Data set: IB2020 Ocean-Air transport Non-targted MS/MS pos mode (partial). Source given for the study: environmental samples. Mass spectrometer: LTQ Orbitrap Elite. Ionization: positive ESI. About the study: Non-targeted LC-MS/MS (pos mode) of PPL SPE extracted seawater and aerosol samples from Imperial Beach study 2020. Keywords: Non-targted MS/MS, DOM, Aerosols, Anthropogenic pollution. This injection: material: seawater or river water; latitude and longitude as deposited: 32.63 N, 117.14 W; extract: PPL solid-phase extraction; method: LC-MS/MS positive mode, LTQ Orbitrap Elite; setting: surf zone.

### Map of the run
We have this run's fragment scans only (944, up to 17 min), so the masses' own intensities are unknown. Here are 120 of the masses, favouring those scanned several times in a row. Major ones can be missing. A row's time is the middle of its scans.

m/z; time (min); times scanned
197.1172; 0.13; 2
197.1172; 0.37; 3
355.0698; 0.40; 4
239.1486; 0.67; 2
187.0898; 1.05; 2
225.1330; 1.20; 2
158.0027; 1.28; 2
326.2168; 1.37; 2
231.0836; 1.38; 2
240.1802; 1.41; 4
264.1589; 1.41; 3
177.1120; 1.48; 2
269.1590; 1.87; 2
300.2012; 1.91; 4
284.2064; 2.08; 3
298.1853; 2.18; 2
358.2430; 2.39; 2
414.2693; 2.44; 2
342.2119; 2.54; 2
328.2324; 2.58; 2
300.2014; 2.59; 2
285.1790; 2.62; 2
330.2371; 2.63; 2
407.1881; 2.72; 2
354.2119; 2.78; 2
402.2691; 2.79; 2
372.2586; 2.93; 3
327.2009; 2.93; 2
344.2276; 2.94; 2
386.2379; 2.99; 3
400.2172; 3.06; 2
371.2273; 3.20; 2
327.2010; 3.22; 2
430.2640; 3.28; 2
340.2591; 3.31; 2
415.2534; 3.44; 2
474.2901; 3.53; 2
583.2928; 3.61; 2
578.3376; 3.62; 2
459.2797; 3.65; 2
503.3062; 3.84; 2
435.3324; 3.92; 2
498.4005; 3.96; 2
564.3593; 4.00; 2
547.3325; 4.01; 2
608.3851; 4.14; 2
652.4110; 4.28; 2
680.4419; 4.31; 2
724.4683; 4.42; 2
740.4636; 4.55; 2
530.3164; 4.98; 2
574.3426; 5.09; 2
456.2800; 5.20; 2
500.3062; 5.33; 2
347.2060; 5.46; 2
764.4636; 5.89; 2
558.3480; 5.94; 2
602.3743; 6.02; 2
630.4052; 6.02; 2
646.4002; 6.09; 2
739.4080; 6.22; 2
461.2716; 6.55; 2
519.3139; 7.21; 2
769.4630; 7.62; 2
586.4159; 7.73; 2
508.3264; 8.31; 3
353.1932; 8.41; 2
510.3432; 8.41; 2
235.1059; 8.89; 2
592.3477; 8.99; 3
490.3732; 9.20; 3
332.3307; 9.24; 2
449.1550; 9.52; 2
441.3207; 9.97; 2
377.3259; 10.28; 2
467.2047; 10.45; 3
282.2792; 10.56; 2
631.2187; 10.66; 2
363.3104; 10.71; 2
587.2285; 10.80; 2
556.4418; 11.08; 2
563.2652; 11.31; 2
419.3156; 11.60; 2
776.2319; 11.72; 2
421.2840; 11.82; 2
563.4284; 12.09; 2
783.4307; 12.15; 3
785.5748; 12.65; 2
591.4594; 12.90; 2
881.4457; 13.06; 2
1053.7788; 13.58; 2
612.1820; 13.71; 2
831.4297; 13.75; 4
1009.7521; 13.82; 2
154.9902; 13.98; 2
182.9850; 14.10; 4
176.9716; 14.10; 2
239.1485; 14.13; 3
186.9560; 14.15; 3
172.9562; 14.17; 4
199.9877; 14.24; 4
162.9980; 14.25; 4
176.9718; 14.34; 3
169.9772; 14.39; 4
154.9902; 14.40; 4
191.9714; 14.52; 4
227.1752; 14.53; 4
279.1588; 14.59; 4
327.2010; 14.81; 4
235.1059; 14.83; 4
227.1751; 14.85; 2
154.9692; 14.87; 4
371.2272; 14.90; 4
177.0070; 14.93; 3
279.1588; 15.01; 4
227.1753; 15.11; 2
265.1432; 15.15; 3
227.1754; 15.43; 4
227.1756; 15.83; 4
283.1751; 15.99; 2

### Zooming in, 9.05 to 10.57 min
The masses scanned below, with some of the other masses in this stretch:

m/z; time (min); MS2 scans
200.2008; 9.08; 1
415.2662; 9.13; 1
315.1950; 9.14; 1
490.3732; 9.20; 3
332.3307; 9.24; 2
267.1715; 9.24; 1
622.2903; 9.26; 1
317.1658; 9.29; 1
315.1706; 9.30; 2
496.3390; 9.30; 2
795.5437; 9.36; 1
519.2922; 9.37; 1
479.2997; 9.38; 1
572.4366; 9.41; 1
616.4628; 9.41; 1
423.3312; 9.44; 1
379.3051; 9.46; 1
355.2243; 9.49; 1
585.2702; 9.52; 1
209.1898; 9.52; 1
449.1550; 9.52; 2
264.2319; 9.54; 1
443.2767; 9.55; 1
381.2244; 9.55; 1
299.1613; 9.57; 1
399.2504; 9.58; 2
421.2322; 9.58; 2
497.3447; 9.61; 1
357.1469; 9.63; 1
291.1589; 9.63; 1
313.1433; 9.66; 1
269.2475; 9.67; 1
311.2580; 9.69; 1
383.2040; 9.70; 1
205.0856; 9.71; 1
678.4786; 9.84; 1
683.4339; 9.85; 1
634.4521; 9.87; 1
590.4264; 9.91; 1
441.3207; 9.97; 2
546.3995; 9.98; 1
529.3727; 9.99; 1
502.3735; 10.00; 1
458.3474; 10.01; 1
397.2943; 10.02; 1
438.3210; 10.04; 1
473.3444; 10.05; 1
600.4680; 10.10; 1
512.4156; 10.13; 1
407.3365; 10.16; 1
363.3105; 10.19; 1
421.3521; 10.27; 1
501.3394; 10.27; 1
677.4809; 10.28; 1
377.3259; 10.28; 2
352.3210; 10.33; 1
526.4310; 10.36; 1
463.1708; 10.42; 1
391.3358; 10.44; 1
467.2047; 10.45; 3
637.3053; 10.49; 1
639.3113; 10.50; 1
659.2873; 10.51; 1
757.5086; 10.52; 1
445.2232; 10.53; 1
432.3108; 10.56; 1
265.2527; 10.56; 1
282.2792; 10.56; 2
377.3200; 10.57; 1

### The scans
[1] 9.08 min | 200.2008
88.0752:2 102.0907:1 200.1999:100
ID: [M+H]+ of C12H25NO; a weak lead is Dodecanamide, CCCCCCCCCCCC(N)=O or something close to it. Confidence 0.60.

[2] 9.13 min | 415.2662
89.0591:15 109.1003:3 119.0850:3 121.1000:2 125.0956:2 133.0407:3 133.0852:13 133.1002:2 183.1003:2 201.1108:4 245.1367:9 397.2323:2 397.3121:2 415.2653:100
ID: Low-mass fragments fit 133.1002 C10H13+, 133.0852 C6H13O3+, 119.0850 C9H11+, 109.1003 C8H13+, 89.0591 C4H9O2+. Commonly read as 133.0852 (polyethylene glycol unit), 89.0591 (polyethylene glycol unit), though other structures fit. Tentative formulas, best first: C20H40NaO7+ 0.25.

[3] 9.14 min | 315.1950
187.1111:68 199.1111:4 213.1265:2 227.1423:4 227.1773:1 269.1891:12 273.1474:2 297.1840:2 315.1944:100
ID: 1,4a-dimethyl-9-oxo-7-propan-2-yl-3,4,10,10a-tetrahydro-2H-phenanthrene-1-carboxylic acid, C20H26O3, [M+H]+, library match (level 2). SMILES CC(C)c1ccc2c(c1)C(=O)CC1C(C)(C(=O)O)CCCC21C. Compound class: Lipids and lipid-like molecules / Prenol lipids.

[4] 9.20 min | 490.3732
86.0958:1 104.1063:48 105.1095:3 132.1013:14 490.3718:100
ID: [M+H]+ of C26H51NO7; probably LDGCC 16:0, CCCCCCCCCCCCCCCC(=O)OCC(O)COC(OCC[N+](C)(C)C)C(=O)[O-] or a near isomer. Confidence 0.84.

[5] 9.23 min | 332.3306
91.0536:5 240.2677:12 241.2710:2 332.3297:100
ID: Benzyl-dimethyl-tetradecylammonium, CCCCCCCCCCCCCC[N+](C)(C)Cc1ccccc1 or a close isomer (C23H42N, [M]+). Confidence 0.97. Likely class: Benzene and substituted derivatives.

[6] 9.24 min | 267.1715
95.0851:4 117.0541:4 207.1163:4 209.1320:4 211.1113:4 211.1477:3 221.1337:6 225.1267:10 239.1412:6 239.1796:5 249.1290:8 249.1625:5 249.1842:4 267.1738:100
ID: Tentative composition C19H23O+. Confidence 0.70.

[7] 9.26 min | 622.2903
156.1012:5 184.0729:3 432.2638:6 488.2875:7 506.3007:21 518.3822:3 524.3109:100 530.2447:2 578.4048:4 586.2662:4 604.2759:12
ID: Losses from the precursor: H2O to 604.2759, H3PO4 to 524.3109. Low-mass fragments fit 156.1012 C8H14NO2+.

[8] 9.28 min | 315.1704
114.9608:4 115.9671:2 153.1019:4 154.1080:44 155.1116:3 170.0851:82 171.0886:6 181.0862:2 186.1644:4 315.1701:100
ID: Low-mass fragments fit 154.1080 C6H12N5+, 153.1019 C8H13N2O+.

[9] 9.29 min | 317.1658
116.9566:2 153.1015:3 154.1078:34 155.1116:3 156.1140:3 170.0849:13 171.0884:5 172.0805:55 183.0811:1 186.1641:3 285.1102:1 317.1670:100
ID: Low-mass fragments fit 154.1078 C6H12N5+, 153.1015 C8H13N2O+.

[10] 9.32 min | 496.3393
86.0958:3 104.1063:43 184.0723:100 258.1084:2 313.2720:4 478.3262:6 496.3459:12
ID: [M+H]+ of LPC 16:0, C24H50NO7P (rule-based lipid annotation).

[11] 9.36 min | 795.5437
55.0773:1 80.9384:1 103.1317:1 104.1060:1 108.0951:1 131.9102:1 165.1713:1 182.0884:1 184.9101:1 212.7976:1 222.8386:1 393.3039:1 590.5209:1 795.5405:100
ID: The ion is C39H80NaO14+. Another ion of the same compound would help confirm this.

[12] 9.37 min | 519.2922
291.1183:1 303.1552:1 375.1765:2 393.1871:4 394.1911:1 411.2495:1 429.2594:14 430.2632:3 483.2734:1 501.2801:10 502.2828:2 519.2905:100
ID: Likely formula C27H44O8 ([M+Na]+, ion C27H44NaO8+). Confidence 0.99.

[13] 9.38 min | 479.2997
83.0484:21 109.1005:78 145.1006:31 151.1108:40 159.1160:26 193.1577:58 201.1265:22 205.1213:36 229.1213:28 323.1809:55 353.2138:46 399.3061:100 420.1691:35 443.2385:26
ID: The ion is C27H43O7+. Confidence 0.96.
Possible structures for C27H42O7 [M+H]+ (probability):
- CC=CCCC1CC=CC(O)C(C)(C)C(=O)C(C)C=C(C)C2(C)CC(O)CC(O)(CC(=O)O1)O2: 0.08
- 20,21-didehydroacutiphycin, CC=CCCC1CC=C(C)C(O)C(C)(C)C(=O)C(C)C=C(C)C2CC(O)CC(O)(CC(=O)O1)O2: 0.06
- something else: 0.86

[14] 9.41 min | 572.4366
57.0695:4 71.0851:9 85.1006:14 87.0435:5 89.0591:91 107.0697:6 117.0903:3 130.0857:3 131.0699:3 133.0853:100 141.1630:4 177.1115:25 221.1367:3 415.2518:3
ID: [M+NH4]+ of C28H58O10; a weak lead is CCCCCCCCCCOCCOCCOCCOCCOCCOCCOCCOCCOCCO or something close to it. Confidence 0.52. Likely class: Organooxygen compounds.

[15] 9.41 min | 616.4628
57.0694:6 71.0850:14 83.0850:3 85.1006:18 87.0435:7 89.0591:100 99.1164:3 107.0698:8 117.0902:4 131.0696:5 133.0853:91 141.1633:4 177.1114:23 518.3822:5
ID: Likely formula C30H62O11 ([M+NH4]+, ion C30H66NO11+). Confidence 0.97. Likely class: Organooxygen compounds.
Possible structures for C30H62O11 [M+NH4]+ (probability):
- CCCCCCCCCCOCCOCCOCCOCCOCCOCCOCCOCCOCCOCCO: 0.46
- something else: 0.54

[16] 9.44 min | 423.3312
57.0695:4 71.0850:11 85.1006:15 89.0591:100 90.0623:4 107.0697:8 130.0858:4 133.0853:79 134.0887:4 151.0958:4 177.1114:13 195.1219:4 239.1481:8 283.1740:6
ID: [M+H]+ of C22H46O7; a weak lead is CCCCCCCCCCOCCOCCOCCOCCOCCOCCO or something close to it. Confidence 0.59. Likely class: Organooxygen compounds.

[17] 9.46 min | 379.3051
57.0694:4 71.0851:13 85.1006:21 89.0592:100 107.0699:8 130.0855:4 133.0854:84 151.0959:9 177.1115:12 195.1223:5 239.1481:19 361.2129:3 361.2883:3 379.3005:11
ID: [M+H]+ of C20H42O6; a weak lead is 2-[2-[2-[2-(2-decoxyethoxy)ethoxy]ethoxy]ethoxy]ethanol, CCCCCCCCCCOCCOCCOCCOCCOCCO or something close to it. Confidence 0.62. Likely class: Organooxygen compounds.

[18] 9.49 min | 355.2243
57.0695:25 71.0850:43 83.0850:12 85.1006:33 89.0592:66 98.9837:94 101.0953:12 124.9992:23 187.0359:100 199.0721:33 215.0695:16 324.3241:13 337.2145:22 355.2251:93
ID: Low-mass fragments fit 89.0592 C4H9O2+, 85.1006 C6H13+, 83.0850 C6H11+, 71.0850 C5H11+, 57.0695 C4H9+. Commonly read as 89.0592 (polyethylene glycol unit), though other structures fit. Tentative formulas, best first: C16H36O6P+ 0.75; C21H32NaO3+ 0.23. If right, neutral C16H35O6P, [M+H]+.

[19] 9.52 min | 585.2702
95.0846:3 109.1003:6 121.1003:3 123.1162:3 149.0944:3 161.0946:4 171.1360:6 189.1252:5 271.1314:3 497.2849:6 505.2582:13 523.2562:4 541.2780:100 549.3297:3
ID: Losses from the precursor: CO2 to 541.2780. Likely formula C33H36N4O6 ([M+H]+, ion C33H37N4O6+). A better scan would help confirm this. Confidence 0.70.

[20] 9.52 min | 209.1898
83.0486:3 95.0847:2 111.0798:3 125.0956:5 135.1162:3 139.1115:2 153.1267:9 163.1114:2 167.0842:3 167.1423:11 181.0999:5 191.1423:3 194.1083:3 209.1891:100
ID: The ion is C14H25O+. Confidence 1.00. Likely class: Organooxygen compounds.
Possible structures for C14H26O2 [M+H-H2O]+ (probability):
- 2,4,7,9-Tetramethyl-5-decyne-4,7-diol, CC(C)CC(C)(O)C#CC(C)(O)CC(C)C: 0.20
- something else: 0.80

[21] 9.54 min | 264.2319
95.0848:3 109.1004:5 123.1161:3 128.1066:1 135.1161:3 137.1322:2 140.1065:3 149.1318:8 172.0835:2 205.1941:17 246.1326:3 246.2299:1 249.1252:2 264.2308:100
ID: Likely formula C17H29NO ([M+H]+, ion C17H30NO+). Confidence 0.89. Likely class: Prenol lipids.
Possible structures for C17H29NO [M+H]+ (probability):
- N-[(2E,6E)-3,7,11-trimethyldodeca-2,6,10-trienyl]acetamide, CC(=O)NCC=C(C)CCC=C(C)CCC=C(C)C: 0.41
- something else: 0.59

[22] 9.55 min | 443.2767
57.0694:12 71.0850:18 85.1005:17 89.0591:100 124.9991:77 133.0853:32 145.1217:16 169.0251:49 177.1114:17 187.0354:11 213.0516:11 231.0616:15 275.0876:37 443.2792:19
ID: [M+H]+ of C20H43O8P; a weak lead is CCCCCCCCCCCCOCCOCCOCCOCCOP(=O)(O)O or something close to it. Confidence 0.64. Likely class: Organic phosphoric acids and derivatives.

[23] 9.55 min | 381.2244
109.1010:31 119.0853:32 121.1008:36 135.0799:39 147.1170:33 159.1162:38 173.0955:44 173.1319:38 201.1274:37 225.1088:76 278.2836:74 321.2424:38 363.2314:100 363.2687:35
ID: Likely formula C19H34O6 ([M+Na]+, ion C19H34NaO6+). A better scan would help confirm this. Confidence 0.87.

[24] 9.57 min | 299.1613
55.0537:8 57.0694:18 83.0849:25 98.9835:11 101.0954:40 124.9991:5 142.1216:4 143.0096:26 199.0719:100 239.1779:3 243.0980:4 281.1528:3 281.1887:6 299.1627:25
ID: Level 2: Bis(2-butoxyethyl) hydrogen phosphate | C12H27O6P | [M+H]+ | CCCCOCCOP(=O)(O)OCCOCCCC

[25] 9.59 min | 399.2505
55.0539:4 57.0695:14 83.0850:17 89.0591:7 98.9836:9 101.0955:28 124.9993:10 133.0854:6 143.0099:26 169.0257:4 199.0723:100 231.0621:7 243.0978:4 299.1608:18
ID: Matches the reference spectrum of Tri(butoxyethyl)phosphate. Formula C18H39O7P, ion [M+H]+, structure CCCCOCCOP(=O)(OCCOCCCC)OCCOCCCC. Class: Organic phosphoric acids and derivatives.

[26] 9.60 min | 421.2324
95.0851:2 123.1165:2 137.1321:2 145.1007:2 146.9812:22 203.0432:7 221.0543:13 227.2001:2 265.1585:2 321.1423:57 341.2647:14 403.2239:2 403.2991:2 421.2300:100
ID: Appears at about the same time as scan 25, and the two masses fit one molecule, C18H39O7P, as [M+H]+ there and [M+Na]+ here. Losses from the precursor: HPO3 to 341.2647. [M+Na]+ of C18H39O7P; probably Tri(butoxyethyl)phosphate, CCCCOCCOP(=O)(OCCOCCCC)OCCOCCCC or a near isomer. Confidence 0.76.
Possible structures for C18H39O7P [M+Na]+ (probability):
- Tri(butoxyethyl)phosphate, CCCCOCCOP(=O)(OCCOCCCC)OCCOCCCC: 0.32
- tris(6-hydroxyhexyl) phosphate, O=P(OCCCCCCO)(OCCCCCCO)OCCCCCCO: 0.14
- tris[2-(2-methylpropoxy)ethyl] phosphate, CC(C)COCCOP(=O)(OCCOCC(C)C)OCCOCC(C)C: 0.05
- something else: 0.49

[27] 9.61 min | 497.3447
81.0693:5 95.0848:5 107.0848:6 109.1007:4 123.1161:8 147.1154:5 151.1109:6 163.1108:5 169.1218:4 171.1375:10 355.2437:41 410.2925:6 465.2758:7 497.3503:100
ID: Low-mass fragments fit 171.1375 C10H19O2+, 163.1108 C11H15O+, 151.1109 C10H15O+, 123.1161 C9H15+, 107.0848 C8H11+. Tentative formulas, best first: C26H50NaO7+ 0.16.

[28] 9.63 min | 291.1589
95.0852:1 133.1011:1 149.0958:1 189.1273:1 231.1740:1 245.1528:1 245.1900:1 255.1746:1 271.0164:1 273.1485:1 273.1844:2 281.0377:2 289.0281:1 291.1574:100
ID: Losses from the precursor: CH2O2 to 245.1528. Tentative composition C17H23O4+. A better scan would help confirm this. Confidence 0.90.

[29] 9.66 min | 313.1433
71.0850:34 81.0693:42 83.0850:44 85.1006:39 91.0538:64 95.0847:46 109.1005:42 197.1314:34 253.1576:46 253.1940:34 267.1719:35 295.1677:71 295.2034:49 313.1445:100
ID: Tentative composition C19H21O4+. Confidence 0.88.

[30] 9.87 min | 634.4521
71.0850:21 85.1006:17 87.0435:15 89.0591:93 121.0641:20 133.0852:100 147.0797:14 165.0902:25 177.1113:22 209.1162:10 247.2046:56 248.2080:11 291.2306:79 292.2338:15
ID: Neutral formula C33H60O10 ([M+NH4]+); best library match Nonoxynol-9, SMILES C(COCCOCCOCCOCCOCCOc1ccc(CCCCCCCCC)cc1)OCCOCCOCCO. Class: Benzenoids > Phenol ethers.

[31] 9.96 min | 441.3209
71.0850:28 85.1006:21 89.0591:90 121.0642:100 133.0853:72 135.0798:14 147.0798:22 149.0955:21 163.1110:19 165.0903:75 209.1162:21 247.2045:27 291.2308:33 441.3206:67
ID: [M+H]+ of C25H44O6; a weak lead is CCCCCCCCCc1ccc(OCCOCCOCCOCCOCCO)cc1 or something close to it. Confidence 0.52.
Possible structures for C25H44O6 [M+H]+ (probability):
- CCCCCCCCCc1ccc(OCCOCCOCCOCCOCCO)cc1: 0.28
- CCCCCCC(C)(C)c1ccc(OCCOCCOCCOCCOCCO)cc1: 0.14
- something else: 0.58

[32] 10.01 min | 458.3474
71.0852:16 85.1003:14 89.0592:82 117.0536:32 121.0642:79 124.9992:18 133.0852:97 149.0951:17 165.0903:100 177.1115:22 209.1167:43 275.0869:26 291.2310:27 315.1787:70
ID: Appears at about the same time as scan 31, and together they fit one molecule, C25H44O6, as [M+H]+ there and [M+NH4]+ here. That would make the ion C25H48NO6+.

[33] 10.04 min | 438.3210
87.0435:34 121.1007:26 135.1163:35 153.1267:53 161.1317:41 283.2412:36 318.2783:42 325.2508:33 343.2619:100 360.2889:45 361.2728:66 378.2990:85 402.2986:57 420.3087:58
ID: The ion is C25H44NO5+. Confidence 0.99.

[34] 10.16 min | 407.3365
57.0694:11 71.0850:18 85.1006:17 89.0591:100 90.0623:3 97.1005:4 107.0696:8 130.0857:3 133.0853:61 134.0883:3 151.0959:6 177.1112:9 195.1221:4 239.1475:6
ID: [M+H]+, C22H46O6, CCCCCCCCCCCCOCCOCCOCCOCCOCCO, Laureth-5 [level 2] Chain isomers are possible. Class: Organic oxygen compounds > Organooxygen compounds.

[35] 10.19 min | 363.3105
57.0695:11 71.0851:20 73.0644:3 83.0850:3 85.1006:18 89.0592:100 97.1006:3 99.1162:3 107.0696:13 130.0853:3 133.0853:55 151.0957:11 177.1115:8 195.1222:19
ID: C20H42O5, [M+H]+: 3,6,9,12-Tetraoxatetracosan-1-ol or an isomer (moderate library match). CCCCCCCCCCCCOCCOCCOCCOCCO The spectrum does not place double bonds or branches.

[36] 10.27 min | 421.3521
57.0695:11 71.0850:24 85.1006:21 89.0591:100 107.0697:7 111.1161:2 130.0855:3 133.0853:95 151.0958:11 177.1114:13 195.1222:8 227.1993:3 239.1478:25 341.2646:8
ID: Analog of Laureth-5 (CCCCCCCCCCCCOCCOCCOCCOCCOCCO); mass difference +14.0157, +CH2. So [M+H]+ of C23H48O6. Reads as one more CH2 (methylated form or homolog). The link is tentative.

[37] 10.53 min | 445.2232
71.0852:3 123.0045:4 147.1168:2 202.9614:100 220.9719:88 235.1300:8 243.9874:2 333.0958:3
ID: [M+Na]+ of C20H38O7S, probably Docusate, CCCCC(CC)COC(=O)CC(C(=O)OCC(CC)CCCC)S(=O)(=O)O. Confidence 0.90. Likely class: Fatty Acyls.
Possible structures for C20H38O7S [M+Na]+ (probability):
- Docusate, CCCCC(CC)COC(=O)CC(C(=O)OCC(CC)CCCC)S(=O)(=O)O: 0.90
- something else: 0.10

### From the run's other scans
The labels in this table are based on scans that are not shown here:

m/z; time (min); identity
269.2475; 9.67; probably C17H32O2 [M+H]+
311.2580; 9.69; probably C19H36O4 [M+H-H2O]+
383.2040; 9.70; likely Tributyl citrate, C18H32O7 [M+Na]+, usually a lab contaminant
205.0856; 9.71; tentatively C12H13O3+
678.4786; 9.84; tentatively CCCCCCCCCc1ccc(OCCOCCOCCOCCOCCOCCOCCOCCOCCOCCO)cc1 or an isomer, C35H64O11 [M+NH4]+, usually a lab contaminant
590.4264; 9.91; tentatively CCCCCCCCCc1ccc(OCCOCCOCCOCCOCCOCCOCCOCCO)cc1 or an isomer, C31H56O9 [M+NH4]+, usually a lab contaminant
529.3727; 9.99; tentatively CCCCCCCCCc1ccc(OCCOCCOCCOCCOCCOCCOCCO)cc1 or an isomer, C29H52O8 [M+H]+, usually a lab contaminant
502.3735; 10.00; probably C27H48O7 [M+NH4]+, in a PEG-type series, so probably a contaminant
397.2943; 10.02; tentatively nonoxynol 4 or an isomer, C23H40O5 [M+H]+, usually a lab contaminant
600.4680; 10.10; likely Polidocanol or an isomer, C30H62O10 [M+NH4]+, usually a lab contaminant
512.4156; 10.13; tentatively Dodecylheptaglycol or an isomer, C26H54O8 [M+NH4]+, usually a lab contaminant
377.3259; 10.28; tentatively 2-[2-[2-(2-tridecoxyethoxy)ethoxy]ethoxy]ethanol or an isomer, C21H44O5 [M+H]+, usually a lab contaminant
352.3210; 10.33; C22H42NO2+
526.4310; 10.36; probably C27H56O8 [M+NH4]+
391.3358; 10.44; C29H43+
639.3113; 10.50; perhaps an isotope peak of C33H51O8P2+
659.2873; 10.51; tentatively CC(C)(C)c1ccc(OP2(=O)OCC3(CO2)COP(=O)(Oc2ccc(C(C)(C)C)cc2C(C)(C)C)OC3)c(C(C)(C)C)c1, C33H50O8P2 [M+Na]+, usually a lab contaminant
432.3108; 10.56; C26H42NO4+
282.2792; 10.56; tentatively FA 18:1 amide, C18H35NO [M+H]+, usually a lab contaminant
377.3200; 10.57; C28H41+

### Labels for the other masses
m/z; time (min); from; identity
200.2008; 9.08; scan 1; tentatively Dodecanamide or an isomer, C12H25NO [M+H]+, usually a lab contaminant
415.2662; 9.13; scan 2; not assigned
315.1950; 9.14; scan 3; putatively 1,4a-dimethyl-9-oxo-7-propan-2-yl-3,4,10,10a-tetrahydro-2H-phenanthrene-1-carboxylic acid, C20H26O3 [M+H]+
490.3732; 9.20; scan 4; likely LDGCC 16:0 or an isomer, C26H51NO7 [M+H]+
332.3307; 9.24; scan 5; Benzyl-dimethyl-tetradecylammonium or an isomer, C23H42N [M]+, usually a lab contaminant
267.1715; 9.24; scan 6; tentatively C19H23O+
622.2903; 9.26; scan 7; not assigned
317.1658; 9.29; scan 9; not assigned
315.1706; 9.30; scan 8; not assigned
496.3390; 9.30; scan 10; LPC 16:0, C24H50NO7P [M+H]+
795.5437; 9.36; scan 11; probably C39H80NaO14+
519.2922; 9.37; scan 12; probably C27H44O8 [M+Na]+
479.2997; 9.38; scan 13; C27H43O7+
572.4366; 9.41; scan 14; tentatively CCCCCCCCCCOCCOCCOCCOCCOCCOCCOCCOCCOCCO or an isomer, C28H58O10 [M+NH4]+, usually a lab contaminant
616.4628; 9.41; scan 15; probably C30H62O11 [M+NH4]+
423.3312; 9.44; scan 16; tentatively CCCCCCCCCCOCCOCCOCCOCCOCCOCCO or an isomer, C22H46O7 [M+H]+, usually a lab contaminant
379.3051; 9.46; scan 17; tentatively 2-[2-[2-[2-(2-decoxyethoxy)ethoxy]ethoxy]ethoxy]ethanol or an isomer, C20H42O6 [M+H]+, usually a lab contaminant
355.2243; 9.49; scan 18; not assigned
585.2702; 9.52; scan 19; probably C33H36N4O6 [M+H]+
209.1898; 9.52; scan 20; C14H25O+
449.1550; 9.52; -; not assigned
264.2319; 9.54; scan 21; probably C17H29NO [M+H]+
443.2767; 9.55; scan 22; tentatively CCCCCCCCCCCCOCCOCCOCCOCCOP(=O)(O)O or an isomer, C20H43O8P [M+H]+, usually a lab contaminant
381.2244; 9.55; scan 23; probably C19H34O6 [M+Na]+
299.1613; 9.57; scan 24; putatively Bis(2-butoxyethyl) hydrogen phosphate, C12H27O6P [M+H]+, usually a lab contaminant
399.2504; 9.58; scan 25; putatively Tri(butoxyethyl)phosphate, C18H39O7P [M+H]+, usually a lab contaminant
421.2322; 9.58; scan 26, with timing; probably [M+Na]+ of the molecule that gives 399.2504 (putatively Tri(butoxyethyl)phosphate), usually a lab contaminant
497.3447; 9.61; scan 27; not assigned
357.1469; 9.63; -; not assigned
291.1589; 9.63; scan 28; tentatively C17H23O4+
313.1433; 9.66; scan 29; tentatively C19H21O4+
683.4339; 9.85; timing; probably [M+Na]+ of the molecule that gives 678.4786 (C35H64O11), usually a lab contaminant
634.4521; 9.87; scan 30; putatively Nonoxynol-9, C33H60O10 [M+NH4]+, usually a lab contaminant
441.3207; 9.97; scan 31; tentatively CCCCCCCCCc1ccc(OCCOCCOCCOCCOCCO)cc1 or an isomer, C25H44O6 [M+H]+, usually a lab contaminant
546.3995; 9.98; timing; probably [M+NH4]+ of the molecule that gives 529.3727 (tentatively CCCCCCCCCc1ccc(OCCOCCOCCOCCOCCOCCOCCO)cc1 or an isomer), usually a lab contaminant
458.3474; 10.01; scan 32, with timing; probably [M+NH4]+ of the molecule that gives 441.3207 (tentatively CCCCCCCCCc1ccc(OCCOCCOCCOCCOCCO)cc1 or an isomer), usually a lab contaminant
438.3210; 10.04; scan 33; C25H44NO5+
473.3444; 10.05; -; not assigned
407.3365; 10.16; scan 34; putatively Laureth-5 or an isomer, C22H46O6 [M+H]+, usually a lab contaminant
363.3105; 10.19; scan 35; tentatively 3,6,9,12-Tetraoxatetracosan-1-ol or an isomer, C20H42O5 [M+H]+, usually a lab contaminant
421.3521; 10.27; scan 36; probably C23H48O6 [M+H]+
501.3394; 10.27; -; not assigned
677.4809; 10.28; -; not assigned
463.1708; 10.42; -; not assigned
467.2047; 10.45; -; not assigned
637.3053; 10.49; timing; probably [M+H]+ of the molecule that gives 659.2873 (C33H50O8P2), usually a lab contaminant
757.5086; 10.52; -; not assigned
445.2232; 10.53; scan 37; likely Docusate, C20H38O7S [M+Na]+, usually a lab contaminant
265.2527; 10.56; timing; probably [M+H-NH3]+ of the molecule that gives 282.2792 (tentatively FA 18:1 amide), usually a lab contaminant

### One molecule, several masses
- At 9.58 min, 2 masses probably come from one molecule, putatively Tri(butoxyethyl)phosphate (C18H39O7P), usually a lab contaminant: 399.2504 [M+H]+ and 421.2322 [M+Na]+.
- At 9.84 min, 2 masses probably come from one molecule, tentatively CCCCCCCCCc1ccc(OCCOCCOCCOCCOCCOCCOCCOCCOCCOCCO)cc1 or an isomer (C35H64O11), usually a lab contaminant: 678.4786 [M+NH4]+ and 683.4339 [M+Na]+.
- At 9.97 min, 2 masses probably come from one molecule, tentatively CCCCCCCCCc1ccc(OCCOCCOCCOCCOCCO)cc1 or an isomer (C25H44O6), usually a lab contaminant: 441.3207 [M+H]+ and 458.3474 [M+NH4]+.
- At 9.99 min, 2 masses probably come from one molecule, tentatively CCCCCCCCCc1ccc(OCCOCCOCCOCCOCCOCCOCCO)cc1 or an isomer (C29H52O8), usually a lab contaminant: 529.3727 [M+H]+ and 546.3995 [M+NH4]+.
- At 10.51 min, 2 masses probably come from one molecule, tentatively CC(C)(C)c1ccc(OP2(=O)OCC3(CO2)COP(=O)(Oc2ccc(C(C)(C)C)cc2C(C)(C)C)OC3)c(C(C)(C)C)c1 (C33H50O8P2), usually a lab contaminant: 659.2873 [M+Na]+ and 637.3053 [M+H]+.
- At 10.56 min, 2 masses probably come from one molecule, tentatively FA 18:1 amide (C18H35NO), usually a lab contaminant: 282.2792 [M+H]+ and 265.2527 [M+H-NH3]+.